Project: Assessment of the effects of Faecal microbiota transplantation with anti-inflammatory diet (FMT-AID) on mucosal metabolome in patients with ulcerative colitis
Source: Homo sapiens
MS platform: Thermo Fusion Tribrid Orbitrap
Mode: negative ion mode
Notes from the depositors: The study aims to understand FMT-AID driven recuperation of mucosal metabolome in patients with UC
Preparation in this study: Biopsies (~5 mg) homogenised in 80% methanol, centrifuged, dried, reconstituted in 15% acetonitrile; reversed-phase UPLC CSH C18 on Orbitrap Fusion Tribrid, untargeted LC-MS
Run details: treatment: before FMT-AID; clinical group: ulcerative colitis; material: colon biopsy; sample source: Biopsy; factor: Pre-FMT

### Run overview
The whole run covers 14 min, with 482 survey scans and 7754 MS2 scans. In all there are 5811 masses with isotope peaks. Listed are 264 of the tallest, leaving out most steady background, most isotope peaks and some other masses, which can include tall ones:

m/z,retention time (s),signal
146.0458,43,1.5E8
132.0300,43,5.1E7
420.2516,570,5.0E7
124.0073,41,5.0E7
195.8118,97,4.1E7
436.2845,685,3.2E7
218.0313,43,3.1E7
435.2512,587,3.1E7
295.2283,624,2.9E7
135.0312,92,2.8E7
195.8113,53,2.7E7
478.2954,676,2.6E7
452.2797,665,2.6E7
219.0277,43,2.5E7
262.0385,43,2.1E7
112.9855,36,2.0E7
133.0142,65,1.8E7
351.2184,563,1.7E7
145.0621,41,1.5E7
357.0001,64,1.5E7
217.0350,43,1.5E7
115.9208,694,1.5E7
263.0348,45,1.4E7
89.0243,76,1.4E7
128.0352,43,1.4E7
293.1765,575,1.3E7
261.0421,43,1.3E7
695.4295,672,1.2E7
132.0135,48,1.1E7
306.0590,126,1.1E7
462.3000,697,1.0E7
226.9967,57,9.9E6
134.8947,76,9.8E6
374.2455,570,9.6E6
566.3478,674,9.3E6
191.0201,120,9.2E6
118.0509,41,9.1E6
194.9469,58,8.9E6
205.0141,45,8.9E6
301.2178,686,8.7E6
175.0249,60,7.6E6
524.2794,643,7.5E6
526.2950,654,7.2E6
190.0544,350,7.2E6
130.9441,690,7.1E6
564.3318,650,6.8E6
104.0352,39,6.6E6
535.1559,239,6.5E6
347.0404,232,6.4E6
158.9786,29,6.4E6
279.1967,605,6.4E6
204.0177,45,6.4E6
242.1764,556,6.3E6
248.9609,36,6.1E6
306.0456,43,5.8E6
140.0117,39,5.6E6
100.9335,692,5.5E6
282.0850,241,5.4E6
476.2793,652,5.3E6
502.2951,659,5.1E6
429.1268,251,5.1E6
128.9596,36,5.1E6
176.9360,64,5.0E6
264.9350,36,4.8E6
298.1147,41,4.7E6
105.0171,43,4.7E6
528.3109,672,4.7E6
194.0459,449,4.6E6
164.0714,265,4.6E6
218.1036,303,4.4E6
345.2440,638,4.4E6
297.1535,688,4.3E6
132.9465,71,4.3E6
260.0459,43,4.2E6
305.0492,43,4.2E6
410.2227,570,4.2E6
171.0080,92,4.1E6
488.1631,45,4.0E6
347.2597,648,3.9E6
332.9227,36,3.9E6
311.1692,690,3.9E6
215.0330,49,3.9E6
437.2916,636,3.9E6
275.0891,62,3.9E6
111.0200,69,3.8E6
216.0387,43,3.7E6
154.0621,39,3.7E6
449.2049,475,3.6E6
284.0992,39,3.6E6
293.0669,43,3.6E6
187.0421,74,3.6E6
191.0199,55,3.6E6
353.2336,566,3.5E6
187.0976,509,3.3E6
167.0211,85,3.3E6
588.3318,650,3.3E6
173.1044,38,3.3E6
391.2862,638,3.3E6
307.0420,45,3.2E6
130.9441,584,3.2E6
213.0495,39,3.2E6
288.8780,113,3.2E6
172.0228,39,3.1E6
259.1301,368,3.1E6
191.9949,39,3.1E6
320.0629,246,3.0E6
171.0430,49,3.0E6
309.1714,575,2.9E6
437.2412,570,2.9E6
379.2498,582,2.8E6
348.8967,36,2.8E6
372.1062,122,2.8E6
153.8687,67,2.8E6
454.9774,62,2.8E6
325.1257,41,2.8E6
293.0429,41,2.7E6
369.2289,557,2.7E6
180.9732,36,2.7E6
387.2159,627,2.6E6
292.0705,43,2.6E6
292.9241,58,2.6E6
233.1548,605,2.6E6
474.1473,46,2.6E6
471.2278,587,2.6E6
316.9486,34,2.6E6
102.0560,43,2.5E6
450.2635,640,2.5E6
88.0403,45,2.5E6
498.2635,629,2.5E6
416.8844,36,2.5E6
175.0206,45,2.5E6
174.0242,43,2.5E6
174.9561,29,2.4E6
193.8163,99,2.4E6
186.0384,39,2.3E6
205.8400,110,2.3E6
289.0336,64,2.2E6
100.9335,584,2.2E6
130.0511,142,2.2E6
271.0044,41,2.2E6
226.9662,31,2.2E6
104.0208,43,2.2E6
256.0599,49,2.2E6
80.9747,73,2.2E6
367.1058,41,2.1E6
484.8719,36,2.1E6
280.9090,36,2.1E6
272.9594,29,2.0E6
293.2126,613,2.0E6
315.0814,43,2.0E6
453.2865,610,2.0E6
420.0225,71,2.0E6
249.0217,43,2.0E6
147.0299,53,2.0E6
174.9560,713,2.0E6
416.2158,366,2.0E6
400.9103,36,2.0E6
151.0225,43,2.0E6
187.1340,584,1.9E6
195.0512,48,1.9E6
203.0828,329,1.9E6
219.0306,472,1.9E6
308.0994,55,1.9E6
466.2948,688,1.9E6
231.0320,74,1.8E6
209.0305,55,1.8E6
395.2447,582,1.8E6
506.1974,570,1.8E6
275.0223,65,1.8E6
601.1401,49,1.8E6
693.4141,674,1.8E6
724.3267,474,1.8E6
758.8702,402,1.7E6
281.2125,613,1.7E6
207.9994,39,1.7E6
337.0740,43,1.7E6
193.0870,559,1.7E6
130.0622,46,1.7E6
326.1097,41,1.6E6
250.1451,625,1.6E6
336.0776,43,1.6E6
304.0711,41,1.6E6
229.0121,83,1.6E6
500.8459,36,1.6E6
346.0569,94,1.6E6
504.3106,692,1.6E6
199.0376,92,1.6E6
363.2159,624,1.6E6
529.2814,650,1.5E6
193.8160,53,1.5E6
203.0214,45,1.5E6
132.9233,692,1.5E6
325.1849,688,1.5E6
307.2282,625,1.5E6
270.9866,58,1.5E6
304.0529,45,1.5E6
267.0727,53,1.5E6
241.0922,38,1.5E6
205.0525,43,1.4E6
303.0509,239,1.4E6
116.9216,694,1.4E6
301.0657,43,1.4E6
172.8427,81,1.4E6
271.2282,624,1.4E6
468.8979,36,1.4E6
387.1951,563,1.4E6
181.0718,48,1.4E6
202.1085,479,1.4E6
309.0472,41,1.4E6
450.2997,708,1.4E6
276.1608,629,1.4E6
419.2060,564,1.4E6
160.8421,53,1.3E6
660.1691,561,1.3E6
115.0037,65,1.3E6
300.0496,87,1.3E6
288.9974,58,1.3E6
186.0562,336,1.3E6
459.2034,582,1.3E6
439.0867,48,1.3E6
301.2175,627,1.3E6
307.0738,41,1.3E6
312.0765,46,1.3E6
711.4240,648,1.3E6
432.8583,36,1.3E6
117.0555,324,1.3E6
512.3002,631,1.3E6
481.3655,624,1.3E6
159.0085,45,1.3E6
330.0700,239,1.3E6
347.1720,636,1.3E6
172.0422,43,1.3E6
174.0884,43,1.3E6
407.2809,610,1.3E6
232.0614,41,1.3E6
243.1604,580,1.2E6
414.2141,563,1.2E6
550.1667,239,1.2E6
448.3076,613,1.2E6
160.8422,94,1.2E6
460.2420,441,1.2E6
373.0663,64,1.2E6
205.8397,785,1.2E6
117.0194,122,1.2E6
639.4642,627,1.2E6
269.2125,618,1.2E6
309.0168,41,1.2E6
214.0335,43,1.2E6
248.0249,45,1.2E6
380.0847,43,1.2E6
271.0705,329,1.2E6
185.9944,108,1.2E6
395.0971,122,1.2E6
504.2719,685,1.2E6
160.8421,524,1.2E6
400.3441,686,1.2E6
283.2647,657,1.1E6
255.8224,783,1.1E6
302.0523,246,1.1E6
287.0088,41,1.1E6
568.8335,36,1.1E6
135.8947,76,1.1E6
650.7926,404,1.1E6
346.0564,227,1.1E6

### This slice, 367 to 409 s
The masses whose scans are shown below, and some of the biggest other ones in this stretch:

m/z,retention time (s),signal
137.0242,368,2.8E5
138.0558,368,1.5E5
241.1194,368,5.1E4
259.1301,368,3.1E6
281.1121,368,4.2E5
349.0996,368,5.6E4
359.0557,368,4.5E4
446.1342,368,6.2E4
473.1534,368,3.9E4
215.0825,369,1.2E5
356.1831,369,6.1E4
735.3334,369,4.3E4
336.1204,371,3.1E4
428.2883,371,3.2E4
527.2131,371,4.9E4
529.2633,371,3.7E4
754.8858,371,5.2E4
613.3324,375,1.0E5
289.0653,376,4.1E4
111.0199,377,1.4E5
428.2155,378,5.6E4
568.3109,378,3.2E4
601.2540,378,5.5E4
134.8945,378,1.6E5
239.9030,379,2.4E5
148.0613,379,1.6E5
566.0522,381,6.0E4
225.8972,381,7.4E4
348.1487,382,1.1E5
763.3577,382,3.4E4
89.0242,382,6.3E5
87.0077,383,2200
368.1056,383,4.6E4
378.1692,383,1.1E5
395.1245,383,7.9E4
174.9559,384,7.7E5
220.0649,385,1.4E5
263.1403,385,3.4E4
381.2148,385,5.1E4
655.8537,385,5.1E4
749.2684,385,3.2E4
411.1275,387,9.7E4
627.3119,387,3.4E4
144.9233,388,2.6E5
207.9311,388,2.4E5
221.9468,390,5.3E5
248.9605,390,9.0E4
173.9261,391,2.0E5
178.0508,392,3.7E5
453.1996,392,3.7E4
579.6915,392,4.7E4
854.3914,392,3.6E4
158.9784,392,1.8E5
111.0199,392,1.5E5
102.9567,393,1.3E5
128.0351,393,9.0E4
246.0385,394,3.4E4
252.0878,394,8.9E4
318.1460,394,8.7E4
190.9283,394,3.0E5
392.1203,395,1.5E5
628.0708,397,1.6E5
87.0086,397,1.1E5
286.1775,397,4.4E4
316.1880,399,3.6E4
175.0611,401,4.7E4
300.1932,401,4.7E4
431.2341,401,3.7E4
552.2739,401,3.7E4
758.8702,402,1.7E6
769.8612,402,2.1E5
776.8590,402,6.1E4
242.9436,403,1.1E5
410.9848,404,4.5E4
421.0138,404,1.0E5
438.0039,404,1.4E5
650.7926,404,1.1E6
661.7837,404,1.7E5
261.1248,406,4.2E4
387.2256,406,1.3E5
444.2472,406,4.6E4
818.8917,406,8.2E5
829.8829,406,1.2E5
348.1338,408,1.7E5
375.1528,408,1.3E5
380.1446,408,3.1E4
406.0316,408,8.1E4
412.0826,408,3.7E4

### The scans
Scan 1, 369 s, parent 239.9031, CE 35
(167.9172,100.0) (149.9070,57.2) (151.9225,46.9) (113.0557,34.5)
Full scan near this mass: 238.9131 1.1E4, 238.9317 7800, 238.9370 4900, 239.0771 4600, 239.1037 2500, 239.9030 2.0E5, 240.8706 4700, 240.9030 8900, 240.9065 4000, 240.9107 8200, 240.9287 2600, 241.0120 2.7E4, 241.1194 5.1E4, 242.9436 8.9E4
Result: Reads as iron adduct ion (FeC3H4O7S-).

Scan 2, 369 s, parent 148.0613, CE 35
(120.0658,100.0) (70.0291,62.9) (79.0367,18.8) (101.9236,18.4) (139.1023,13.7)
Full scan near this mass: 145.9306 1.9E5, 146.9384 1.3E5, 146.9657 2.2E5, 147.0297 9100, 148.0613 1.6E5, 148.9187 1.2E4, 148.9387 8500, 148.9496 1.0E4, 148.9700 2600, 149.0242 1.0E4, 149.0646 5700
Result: Ion formula probably C5H10NO4-. This scan alone may not settle the call.
Fragment ions: 120.0658 = C4H10NO3- (loss of CO); 70.0291 = C3H4NO- (loss of C2H6O3)

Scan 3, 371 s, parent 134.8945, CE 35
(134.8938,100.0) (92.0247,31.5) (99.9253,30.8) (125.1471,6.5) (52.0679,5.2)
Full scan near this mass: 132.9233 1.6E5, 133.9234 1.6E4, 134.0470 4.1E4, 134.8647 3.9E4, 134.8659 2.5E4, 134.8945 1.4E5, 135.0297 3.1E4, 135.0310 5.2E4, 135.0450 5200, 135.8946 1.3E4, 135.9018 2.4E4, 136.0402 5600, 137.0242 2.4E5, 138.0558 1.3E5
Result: Reads as inorganic or metal-containing ion. This scan alone may not settle the call. The spectrum may be mixed.

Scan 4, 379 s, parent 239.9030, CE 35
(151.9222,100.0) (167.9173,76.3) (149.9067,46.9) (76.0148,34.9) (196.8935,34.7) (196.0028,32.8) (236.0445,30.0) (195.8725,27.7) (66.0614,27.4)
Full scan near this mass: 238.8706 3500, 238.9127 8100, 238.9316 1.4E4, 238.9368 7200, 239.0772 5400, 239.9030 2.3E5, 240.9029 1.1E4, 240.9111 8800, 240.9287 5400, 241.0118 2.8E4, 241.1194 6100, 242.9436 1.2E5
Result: Reads as inorganic or metal-containing ion.

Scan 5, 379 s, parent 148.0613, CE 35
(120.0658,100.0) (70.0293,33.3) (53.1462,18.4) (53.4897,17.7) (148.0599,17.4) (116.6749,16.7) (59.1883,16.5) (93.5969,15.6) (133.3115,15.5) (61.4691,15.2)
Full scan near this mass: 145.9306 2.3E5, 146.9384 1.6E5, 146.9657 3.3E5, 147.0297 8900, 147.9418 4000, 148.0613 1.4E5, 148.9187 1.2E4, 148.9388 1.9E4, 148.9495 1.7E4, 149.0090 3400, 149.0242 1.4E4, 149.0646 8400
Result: Ion formula probably C5H10NO4-. Some main peaks are unassigned, so the spectrum may be mixed.

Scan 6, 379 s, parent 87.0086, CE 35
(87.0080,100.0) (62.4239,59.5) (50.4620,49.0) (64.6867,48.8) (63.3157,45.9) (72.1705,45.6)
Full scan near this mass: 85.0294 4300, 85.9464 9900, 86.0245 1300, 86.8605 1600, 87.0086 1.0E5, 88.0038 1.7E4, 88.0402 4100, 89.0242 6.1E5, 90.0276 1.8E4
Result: Ion formula probably C3H3O3-. Possibly formed in the source. Some main peaks are unassigned, so the spectrum may be mixed.

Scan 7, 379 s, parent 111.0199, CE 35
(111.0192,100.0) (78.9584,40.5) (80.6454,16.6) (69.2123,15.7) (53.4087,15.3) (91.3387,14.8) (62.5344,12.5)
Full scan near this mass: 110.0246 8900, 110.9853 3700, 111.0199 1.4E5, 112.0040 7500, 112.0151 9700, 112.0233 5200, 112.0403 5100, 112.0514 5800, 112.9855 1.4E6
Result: Ion formula probably C4H3N2O2-. This scan alone may not settle the call.

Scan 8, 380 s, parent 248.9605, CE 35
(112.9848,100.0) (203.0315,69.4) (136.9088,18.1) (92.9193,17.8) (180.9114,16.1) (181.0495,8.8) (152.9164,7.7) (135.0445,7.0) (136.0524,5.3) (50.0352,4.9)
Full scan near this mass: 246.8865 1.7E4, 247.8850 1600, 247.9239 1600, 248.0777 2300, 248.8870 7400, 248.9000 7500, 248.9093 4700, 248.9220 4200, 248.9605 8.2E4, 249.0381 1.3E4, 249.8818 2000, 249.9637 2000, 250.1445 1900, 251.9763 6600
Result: Reads as inorganic or metal-containing ion. This scan alone may not settle the call.

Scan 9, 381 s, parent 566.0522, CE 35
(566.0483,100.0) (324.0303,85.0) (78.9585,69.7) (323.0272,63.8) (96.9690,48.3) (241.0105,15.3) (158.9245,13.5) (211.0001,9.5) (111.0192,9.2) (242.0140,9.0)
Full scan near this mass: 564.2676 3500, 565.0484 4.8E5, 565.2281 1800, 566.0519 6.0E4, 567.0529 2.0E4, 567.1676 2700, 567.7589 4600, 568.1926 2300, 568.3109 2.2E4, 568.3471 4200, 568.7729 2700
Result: [M-H]- of C15H24N2O17P2; probably Uridine diphosphate glucose, O=c1nc(O)ccn1C1OC(COP(=O)(O)OP(=O)(O)OC2OC(CO)C(O)C(O)C2O)C(O)C1O or a near isomer. Class: Pyrimidine nucleotides. The selected precursor is its M+1 isotope peak.

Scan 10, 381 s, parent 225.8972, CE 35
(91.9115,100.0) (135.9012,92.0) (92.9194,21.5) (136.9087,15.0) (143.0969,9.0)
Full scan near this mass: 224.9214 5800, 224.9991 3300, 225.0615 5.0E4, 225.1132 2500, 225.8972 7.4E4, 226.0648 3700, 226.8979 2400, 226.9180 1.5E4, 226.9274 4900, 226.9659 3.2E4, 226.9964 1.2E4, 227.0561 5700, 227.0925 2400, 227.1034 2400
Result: Reads as inorganic or metal-containing ion.

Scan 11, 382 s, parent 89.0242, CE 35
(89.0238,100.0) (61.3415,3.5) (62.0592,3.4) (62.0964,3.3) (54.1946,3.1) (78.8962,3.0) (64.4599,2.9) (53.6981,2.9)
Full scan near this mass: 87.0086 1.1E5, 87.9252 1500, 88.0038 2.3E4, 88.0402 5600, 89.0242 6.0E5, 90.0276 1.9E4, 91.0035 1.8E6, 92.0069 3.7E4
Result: The ion is C3H5O3-. This scan alone may not settle the call.

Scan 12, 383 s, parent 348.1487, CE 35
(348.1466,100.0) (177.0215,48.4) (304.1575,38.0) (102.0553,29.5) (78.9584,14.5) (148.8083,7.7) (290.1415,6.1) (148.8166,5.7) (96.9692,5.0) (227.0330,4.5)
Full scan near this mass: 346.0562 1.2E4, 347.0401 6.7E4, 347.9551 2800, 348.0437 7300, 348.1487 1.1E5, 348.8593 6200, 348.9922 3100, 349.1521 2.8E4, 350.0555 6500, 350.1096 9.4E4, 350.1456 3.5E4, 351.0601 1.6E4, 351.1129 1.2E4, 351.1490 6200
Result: Ion C18H23ClN3O2-, likely [M-H]- of C18H24ClN3O2; structure open. Class: Quinolines and derivatives.
Ranked candidates for C18H24ClN3O2 [M-H]-: CCN(CCCC(C)Nc1ccnc2cc(Cl)ccc12)CC(=O)O (in silico) 0.18; other 0.82
Fragment ions: 348.1466 = precursor; 304.1575 = C17H23ClN3- (loss of CO2); 290.1415 = C16H21ClN3- (loss of C2H2O2); 177.0215 = C9H6ClN2- (loss of C9H17NO2); 102.0553 = C4H8NO2-; 78.9584 = CClO2-

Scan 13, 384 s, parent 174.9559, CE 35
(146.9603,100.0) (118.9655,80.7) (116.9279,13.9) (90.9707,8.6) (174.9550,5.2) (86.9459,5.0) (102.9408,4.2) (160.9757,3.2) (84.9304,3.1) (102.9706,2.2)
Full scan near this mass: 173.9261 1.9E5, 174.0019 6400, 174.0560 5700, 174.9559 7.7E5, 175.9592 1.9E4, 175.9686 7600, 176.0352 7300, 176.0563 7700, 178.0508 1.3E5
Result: Reads as calcium adduct ion (CaC3H3O6-).

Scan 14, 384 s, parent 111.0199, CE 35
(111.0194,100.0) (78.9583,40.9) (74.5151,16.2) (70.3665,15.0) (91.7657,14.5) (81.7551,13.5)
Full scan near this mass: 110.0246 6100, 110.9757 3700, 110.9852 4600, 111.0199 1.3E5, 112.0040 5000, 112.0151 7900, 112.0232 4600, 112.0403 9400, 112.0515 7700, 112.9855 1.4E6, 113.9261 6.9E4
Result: Ion formula probably C4H3N2O2-. This scan alone may not settle the call.

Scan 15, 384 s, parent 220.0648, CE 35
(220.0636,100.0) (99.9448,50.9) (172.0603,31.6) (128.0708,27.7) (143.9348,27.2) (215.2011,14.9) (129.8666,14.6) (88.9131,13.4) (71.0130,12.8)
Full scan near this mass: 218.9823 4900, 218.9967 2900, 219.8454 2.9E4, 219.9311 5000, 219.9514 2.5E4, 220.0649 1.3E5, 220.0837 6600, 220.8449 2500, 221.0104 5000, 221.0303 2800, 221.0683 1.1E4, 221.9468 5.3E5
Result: The ion is C8H14NO4S-. This scan alone may not settle the call.

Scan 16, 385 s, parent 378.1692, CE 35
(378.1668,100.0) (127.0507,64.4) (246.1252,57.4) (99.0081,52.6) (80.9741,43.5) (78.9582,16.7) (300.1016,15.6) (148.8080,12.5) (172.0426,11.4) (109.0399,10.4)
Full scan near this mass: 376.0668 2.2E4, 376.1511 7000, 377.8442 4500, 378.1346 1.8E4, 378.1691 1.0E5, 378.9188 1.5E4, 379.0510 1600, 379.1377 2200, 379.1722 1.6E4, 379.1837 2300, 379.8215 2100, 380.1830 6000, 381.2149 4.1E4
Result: Precursor loses C5H8O4 to 246.1252.

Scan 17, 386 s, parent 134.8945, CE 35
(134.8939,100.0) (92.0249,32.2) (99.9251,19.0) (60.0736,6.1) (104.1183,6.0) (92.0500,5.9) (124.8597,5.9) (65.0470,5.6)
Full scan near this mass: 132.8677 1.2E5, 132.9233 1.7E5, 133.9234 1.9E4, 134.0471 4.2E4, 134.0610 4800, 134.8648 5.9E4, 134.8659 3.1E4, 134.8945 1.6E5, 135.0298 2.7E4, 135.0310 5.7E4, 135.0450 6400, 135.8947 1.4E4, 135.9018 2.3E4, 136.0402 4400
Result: Reads as inorganic or metal-containing ion. This scan alone may not settle the call. The spectrum may be mixed.

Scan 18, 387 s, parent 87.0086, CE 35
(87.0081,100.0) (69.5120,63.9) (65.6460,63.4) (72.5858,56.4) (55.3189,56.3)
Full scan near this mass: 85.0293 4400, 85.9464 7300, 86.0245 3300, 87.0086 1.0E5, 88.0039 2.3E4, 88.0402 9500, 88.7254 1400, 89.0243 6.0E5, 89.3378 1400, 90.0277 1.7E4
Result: The ion is C3H3O3-. Possibly formed in the source. Some main peaks are unassigned, so the spectrum may be mixed.

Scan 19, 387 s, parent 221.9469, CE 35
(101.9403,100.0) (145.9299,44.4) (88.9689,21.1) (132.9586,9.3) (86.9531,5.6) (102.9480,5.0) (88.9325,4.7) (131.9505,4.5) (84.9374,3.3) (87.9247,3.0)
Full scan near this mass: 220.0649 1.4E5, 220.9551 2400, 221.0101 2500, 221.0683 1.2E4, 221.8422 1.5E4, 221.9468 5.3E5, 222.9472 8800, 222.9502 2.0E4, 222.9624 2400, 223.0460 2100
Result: Reads as inorganic or metal-containing ion.

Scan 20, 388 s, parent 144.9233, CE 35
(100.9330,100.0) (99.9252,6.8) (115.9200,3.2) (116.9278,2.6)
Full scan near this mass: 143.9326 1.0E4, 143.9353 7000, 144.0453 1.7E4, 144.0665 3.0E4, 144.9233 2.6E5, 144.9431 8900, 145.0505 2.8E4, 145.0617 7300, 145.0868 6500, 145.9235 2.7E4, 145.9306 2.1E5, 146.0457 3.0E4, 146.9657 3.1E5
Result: Reads as inorganic or metal-containing ion.

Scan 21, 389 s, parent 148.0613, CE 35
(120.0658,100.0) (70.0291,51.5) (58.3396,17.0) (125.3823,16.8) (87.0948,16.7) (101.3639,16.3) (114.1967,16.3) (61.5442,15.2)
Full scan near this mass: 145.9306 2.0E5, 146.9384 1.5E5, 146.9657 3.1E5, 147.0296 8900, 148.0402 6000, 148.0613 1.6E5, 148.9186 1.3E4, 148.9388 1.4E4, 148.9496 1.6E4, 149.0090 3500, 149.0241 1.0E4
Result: Ion formula probably C5H10NO4-.
Fragment ions: 120.0658 = C4H10NO3- (loss of CO); 70.0291 = C3H4NO- (loss of C2H6O3)

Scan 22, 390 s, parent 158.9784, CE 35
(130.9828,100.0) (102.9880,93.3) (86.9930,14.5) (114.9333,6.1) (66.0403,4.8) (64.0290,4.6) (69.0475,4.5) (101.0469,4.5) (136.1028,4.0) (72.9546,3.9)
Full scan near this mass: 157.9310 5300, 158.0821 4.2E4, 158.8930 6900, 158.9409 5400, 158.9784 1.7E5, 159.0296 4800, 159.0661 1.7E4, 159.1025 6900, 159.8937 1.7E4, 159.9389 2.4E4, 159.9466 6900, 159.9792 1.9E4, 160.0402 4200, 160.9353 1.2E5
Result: Reads as magnesium adduct ion (MgC3H3O6-).

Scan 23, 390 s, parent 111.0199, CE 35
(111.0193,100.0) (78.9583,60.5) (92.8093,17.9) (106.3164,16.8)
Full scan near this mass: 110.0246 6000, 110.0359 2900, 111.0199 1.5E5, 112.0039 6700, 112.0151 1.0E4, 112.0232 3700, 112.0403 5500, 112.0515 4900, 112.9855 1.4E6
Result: Ion formula probably C4H3N2O2-. This scan alone may not settle the call.

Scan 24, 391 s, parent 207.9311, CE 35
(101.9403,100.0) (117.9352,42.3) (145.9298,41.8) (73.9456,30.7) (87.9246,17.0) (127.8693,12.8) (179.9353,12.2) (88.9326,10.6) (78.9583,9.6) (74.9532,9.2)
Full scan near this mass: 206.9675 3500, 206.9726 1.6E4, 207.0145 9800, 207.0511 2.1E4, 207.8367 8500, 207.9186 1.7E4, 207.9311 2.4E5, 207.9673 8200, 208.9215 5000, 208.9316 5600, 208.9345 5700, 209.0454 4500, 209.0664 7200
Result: Reads as inorganic or metal-containing ion.

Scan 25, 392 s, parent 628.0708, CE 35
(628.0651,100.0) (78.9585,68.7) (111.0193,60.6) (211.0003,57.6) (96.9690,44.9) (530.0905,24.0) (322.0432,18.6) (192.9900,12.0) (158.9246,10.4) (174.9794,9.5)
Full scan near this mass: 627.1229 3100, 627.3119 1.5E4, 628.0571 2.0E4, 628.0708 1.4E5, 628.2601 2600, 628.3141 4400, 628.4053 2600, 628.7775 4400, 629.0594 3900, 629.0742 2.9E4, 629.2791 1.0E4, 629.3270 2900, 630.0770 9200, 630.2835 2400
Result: Ion C18H24N5O16P2-, likely [M-H]- of C18H25N5O16P2; structure open. Class: Pyrimidine nucleotides.
Ranked candidates for C18H25N5O16P2 [M-H]-: Nc1ccn(C2OC(COP(=O)(O)O)C(OP(=O)(O)OCC3OC(n4ccc(=O)[nH]c4=O)C(O)C3O)C2O)c(=O)n1 0.27; Nc1ccn(C2OC(COP(=O)(O)OC3C(COP(=O)(O)O)OC(n4ccc(=O)[nH]c4=O)C3O)C(O)C2O)c(=O)n1 0.19; other 0.54
Fragment ions: 628.0651 = precursor; 530.0905 = C18H21N5O12P- (loss of H3PO4); 211.0003 = C5H8O7P-; 174.9794 = C5H4O5P-; 111.0193 = C4H3N2O2-; 96.9690 = H2O4P-; 78.9585 = O3P-

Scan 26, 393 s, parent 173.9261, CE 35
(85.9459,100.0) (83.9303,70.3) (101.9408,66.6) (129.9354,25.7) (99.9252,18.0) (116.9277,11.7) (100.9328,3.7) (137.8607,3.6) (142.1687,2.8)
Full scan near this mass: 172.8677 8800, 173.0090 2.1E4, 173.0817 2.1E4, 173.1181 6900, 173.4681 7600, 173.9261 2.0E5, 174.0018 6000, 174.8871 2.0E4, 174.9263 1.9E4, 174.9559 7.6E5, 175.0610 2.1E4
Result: Reads as inorganic or metal-containing ion.

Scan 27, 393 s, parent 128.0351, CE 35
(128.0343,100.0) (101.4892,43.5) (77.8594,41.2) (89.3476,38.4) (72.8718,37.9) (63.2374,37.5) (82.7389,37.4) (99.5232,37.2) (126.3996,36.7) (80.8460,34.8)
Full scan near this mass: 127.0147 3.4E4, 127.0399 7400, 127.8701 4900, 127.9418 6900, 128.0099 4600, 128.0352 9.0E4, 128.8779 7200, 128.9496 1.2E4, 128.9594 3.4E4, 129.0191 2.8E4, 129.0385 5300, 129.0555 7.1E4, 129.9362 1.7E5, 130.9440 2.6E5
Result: Ion formula probably C5H6NO3-. This scan alone may not settle the call. Some main peaks are unassigned, so the spectrum may be mixed.

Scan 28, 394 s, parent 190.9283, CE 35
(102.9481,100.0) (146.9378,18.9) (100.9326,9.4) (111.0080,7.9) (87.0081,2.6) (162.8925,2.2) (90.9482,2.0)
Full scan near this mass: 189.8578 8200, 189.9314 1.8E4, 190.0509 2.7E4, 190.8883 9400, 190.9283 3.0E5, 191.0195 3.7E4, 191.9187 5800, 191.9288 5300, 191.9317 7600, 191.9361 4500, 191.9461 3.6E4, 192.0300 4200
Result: Reads as inorganic or metal-containing ion.

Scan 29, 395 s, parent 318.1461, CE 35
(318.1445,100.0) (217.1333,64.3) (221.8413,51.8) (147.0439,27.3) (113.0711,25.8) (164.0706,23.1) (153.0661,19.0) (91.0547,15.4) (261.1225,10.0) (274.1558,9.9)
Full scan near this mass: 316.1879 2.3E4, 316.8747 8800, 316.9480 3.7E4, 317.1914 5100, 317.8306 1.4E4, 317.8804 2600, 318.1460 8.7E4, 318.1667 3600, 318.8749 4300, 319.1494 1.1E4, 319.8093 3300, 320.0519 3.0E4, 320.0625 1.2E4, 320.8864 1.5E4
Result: Ion formula probably C16H20N3O4-.
Fragment ions: 318.1445 = precursor; 261.1225 = C14H17N2O3- (loss of C2H3NO); 217.1333 = C13H17N2O- (loss of C3H3NO3); 164.0706 = C9H10NO2- (loss of C7H10N2O2); 153.0661 = C7H9N2O2- (loss of C9H11NO2); 147.0439 = C9H7O2- (loss of C7H13N3O2); 113.0711 = C5H9N2O-; 91.0547 = C7H7-

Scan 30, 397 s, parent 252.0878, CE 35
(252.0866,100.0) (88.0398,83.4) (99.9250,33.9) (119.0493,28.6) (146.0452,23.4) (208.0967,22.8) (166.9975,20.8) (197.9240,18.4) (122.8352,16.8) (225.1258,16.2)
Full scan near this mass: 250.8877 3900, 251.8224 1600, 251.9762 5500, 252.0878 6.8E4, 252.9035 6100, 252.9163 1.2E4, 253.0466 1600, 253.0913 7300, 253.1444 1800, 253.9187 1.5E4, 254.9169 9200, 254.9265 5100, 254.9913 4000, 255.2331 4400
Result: Ion C12H14NO5-, likely [M-H]- of C12H15NO5; structure open.
Ranked candidates for C12H15NO5 [M-H]-: COCC(=O)NC(Cc1ccc(O)cc1)C(=O)O 0.13; N-Lactoyl-tyrosine (N-Lac-Tyr), CC(O)C(=O)NC(Cc1ccc(O)cc1)C(=O)O 0.10; other 0.77
Fragment ions: 252.0866 = precursor; 208.0967 = C11H14NO3- (loss of CO2); 146.0452 = C5H8NO4- (loss of C7H6O); 119.0493 = C8H7O- (loss of C4H7NO4); 88.0398 = C3H6NO2- (loss of C9H8O3)

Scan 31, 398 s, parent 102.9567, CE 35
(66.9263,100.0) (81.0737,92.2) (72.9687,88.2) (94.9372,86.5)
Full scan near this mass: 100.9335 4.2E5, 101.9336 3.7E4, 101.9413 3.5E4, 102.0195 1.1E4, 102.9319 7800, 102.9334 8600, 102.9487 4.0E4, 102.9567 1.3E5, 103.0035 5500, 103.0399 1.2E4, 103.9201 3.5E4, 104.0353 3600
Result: Reads as inorganic or metal-containing ion.

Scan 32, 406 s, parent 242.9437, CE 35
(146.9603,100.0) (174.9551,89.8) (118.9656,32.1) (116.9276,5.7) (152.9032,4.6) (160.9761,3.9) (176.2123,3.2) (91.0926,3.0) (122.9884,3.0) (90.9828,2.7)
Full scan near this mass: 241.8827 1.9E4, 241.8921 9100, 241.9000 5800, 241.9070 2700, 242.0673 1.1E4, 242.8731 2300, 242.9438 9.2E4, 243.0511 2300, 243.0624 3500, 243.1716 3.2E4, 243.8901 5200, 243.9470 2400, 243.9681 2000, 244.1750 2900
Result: Reads as inorganic or metal-containing ion. This scan alone may not settle the call.

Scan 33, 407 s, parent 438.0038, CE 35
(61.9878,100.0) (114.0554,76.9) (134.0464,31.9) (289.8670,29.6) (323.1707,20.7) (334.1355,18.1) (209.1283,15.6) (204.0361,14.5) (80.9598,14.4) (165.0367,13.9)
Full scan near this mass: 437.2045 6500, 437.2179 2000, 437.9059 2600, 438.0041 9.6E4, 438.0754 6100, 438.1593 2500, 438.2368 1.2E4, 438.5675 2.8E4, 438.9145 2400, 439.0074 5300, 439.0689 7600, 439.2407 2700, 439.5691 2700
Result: No annotation.

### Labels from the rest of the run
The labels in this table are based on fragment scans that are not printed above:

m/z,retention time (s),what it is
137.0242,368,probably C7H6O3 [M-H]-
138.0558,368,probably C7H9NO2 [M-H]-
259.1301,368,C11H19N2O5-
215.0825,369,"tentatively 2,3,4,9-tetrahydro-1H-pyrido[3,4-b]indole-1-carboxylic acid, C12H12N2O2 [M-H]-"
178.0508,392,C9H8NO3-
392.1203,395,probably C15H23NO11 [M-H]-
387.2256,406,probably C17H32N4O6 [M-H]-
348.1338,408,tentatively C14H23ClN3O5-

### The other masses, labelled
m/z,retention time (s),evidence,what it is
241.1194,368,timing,probably [M-H-H2O]- of the molecule that gives 259.1301 (C11H20N2O5)
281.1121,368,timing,probably [M+Na-2H]- of the molecule that gives 259.1301 (C11H20N2O5)
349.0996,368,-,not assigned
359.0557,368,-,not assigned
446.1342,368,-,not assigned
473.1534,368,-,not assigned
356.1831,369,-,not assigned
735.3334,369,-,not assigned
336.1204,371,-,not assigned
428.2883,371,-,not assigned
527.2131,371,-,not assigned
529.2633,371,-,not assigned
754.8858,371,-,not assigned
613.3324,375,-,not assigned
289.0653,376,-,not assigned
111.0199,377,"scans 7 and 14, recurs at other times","tentatively C4H3N2O2- (perhaps background, or a peak's tail)"
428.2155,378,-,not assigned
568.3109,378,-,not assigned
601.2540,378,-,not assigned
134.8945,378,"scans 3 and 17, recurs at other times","probably an inorganic or metal-containing ion (perhaps background, or a peak's tail)"
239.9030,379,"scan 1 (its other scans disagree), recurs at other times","probably an iron adduct ion (perhaps background, or a peak's tail)"
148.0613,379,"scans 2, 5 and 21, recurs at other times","tentatively C5H10NO4- (perhaps background, or a peak's tail)"
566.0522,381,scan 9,perhaps an isotope peak of C15H23N2O17P2-
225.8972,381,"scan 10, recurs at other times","probably an inorganic or metal-containing ion (perhaps background, or a peak's tail)"
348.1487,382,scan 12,probably C18H24ClN3O2 [M-H]-
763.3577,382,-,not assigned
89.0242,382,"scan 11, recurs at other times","probably C3H5O3- (perhaps background, or a peak's tail)"
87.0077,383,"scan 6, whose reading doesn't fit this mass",not assigned
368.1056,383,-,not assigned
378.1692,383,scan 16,not assigned
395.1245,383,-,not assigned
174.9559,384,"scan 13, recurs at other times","probably a calcium adduct ion (perhaps background, or a peak's tail)"
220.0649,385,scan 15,probably C8H14NO4S-
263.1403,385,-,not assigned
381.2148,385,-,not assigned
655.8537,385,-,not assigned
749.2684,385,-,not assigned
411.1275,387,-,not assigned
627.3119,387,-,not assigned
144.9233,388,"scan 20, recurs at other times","probably an inorganic or metal-containing ion (perhaps background, or a peak's tail)"
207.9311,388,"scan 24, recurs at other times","probably an inorganic or metal-containing ion (perhaps background, or a peak's tail)"
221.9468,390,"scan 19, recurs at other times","probably an inorganic or metal-containing ion (perhaps background, or a peak's tail)"
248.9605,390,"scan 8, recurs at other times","probably an inorganic or metal-containing ion (perhaps background, or a peak's tail)"
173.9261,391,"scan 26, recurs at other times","probably an inorganic or metal-containing ion (perhaps background, or a peak's tail)"
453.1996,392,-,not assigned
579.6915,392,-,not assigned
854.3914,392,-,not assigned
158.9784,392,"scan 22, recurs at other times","probably a magnesium adduct ion (perhaps background, or a peak's tail)"
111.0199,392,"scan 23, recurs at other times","tentatively C4H3N2O2- (perhaps background, or a peak's tail)"
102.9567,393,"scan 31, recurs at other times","probably an inorganic or metal-containing ion (perhaps background, or a peak's tail)"
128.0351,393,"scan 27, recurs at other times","tentatively C5H6NO3- (the spectrum may be mixed) (perhaps background, or a peak's tail)"
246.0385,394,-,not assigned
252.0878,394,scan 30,probably C12H15NO5 [M-H]-
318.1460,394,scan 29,tentatively C16H20N3O4-
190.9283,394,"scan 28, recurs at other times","probably an inorganic or metal-containing ion (perhaps background, or a peak's tail)"
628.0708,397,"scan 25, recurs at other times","probably C18H25N5O16P2 [M-H]- (perhaps background, or a peak's tail)"
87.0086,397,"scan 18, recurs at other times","probably C3H3O3- (the spectrum may be mixed) (perhaps background, or a peak's tail)"
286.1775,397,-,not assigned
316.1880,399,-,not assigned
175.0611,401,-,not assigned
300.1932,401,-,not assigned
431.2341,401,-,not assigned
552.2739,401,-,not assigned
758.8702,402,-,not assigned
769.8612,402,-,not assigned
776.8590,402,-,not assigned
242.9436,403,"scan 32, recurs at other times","probably an inorganic or metal-containing ion (perhaps background, or a peak's tail)"
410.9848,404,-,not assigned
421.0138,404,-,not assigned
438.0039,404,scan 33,not assigned
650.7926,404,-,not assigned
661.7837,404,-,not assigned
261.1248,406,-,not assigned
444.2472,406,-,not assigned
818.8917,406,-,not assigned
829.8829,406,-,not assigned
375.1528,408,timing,probably [M+NO3]- of the molecule that gives 348.1338 (tentatively C14H23N3O5)
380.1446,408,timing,probably [M-H+HCOONa]- of the molecule that gives 348.1338 (tentatively C14H23N3O5)
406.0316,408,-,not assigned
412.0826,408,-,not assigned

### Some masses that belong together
- At 368 s, 3 masses probably come from one molecule, C11H20N2O5: 259.1301 [M-H]-, 281.1121 [M+Na-2H]- and 241.1194 [M-H-H2O]-.
- At 408 s, 3 masses probably come from one molecule, C14H23N3O5: 348.1338 [M+Cl]-, 375.1528 [M+NO3]- and 380.1446 [M-H+HCOONa]-.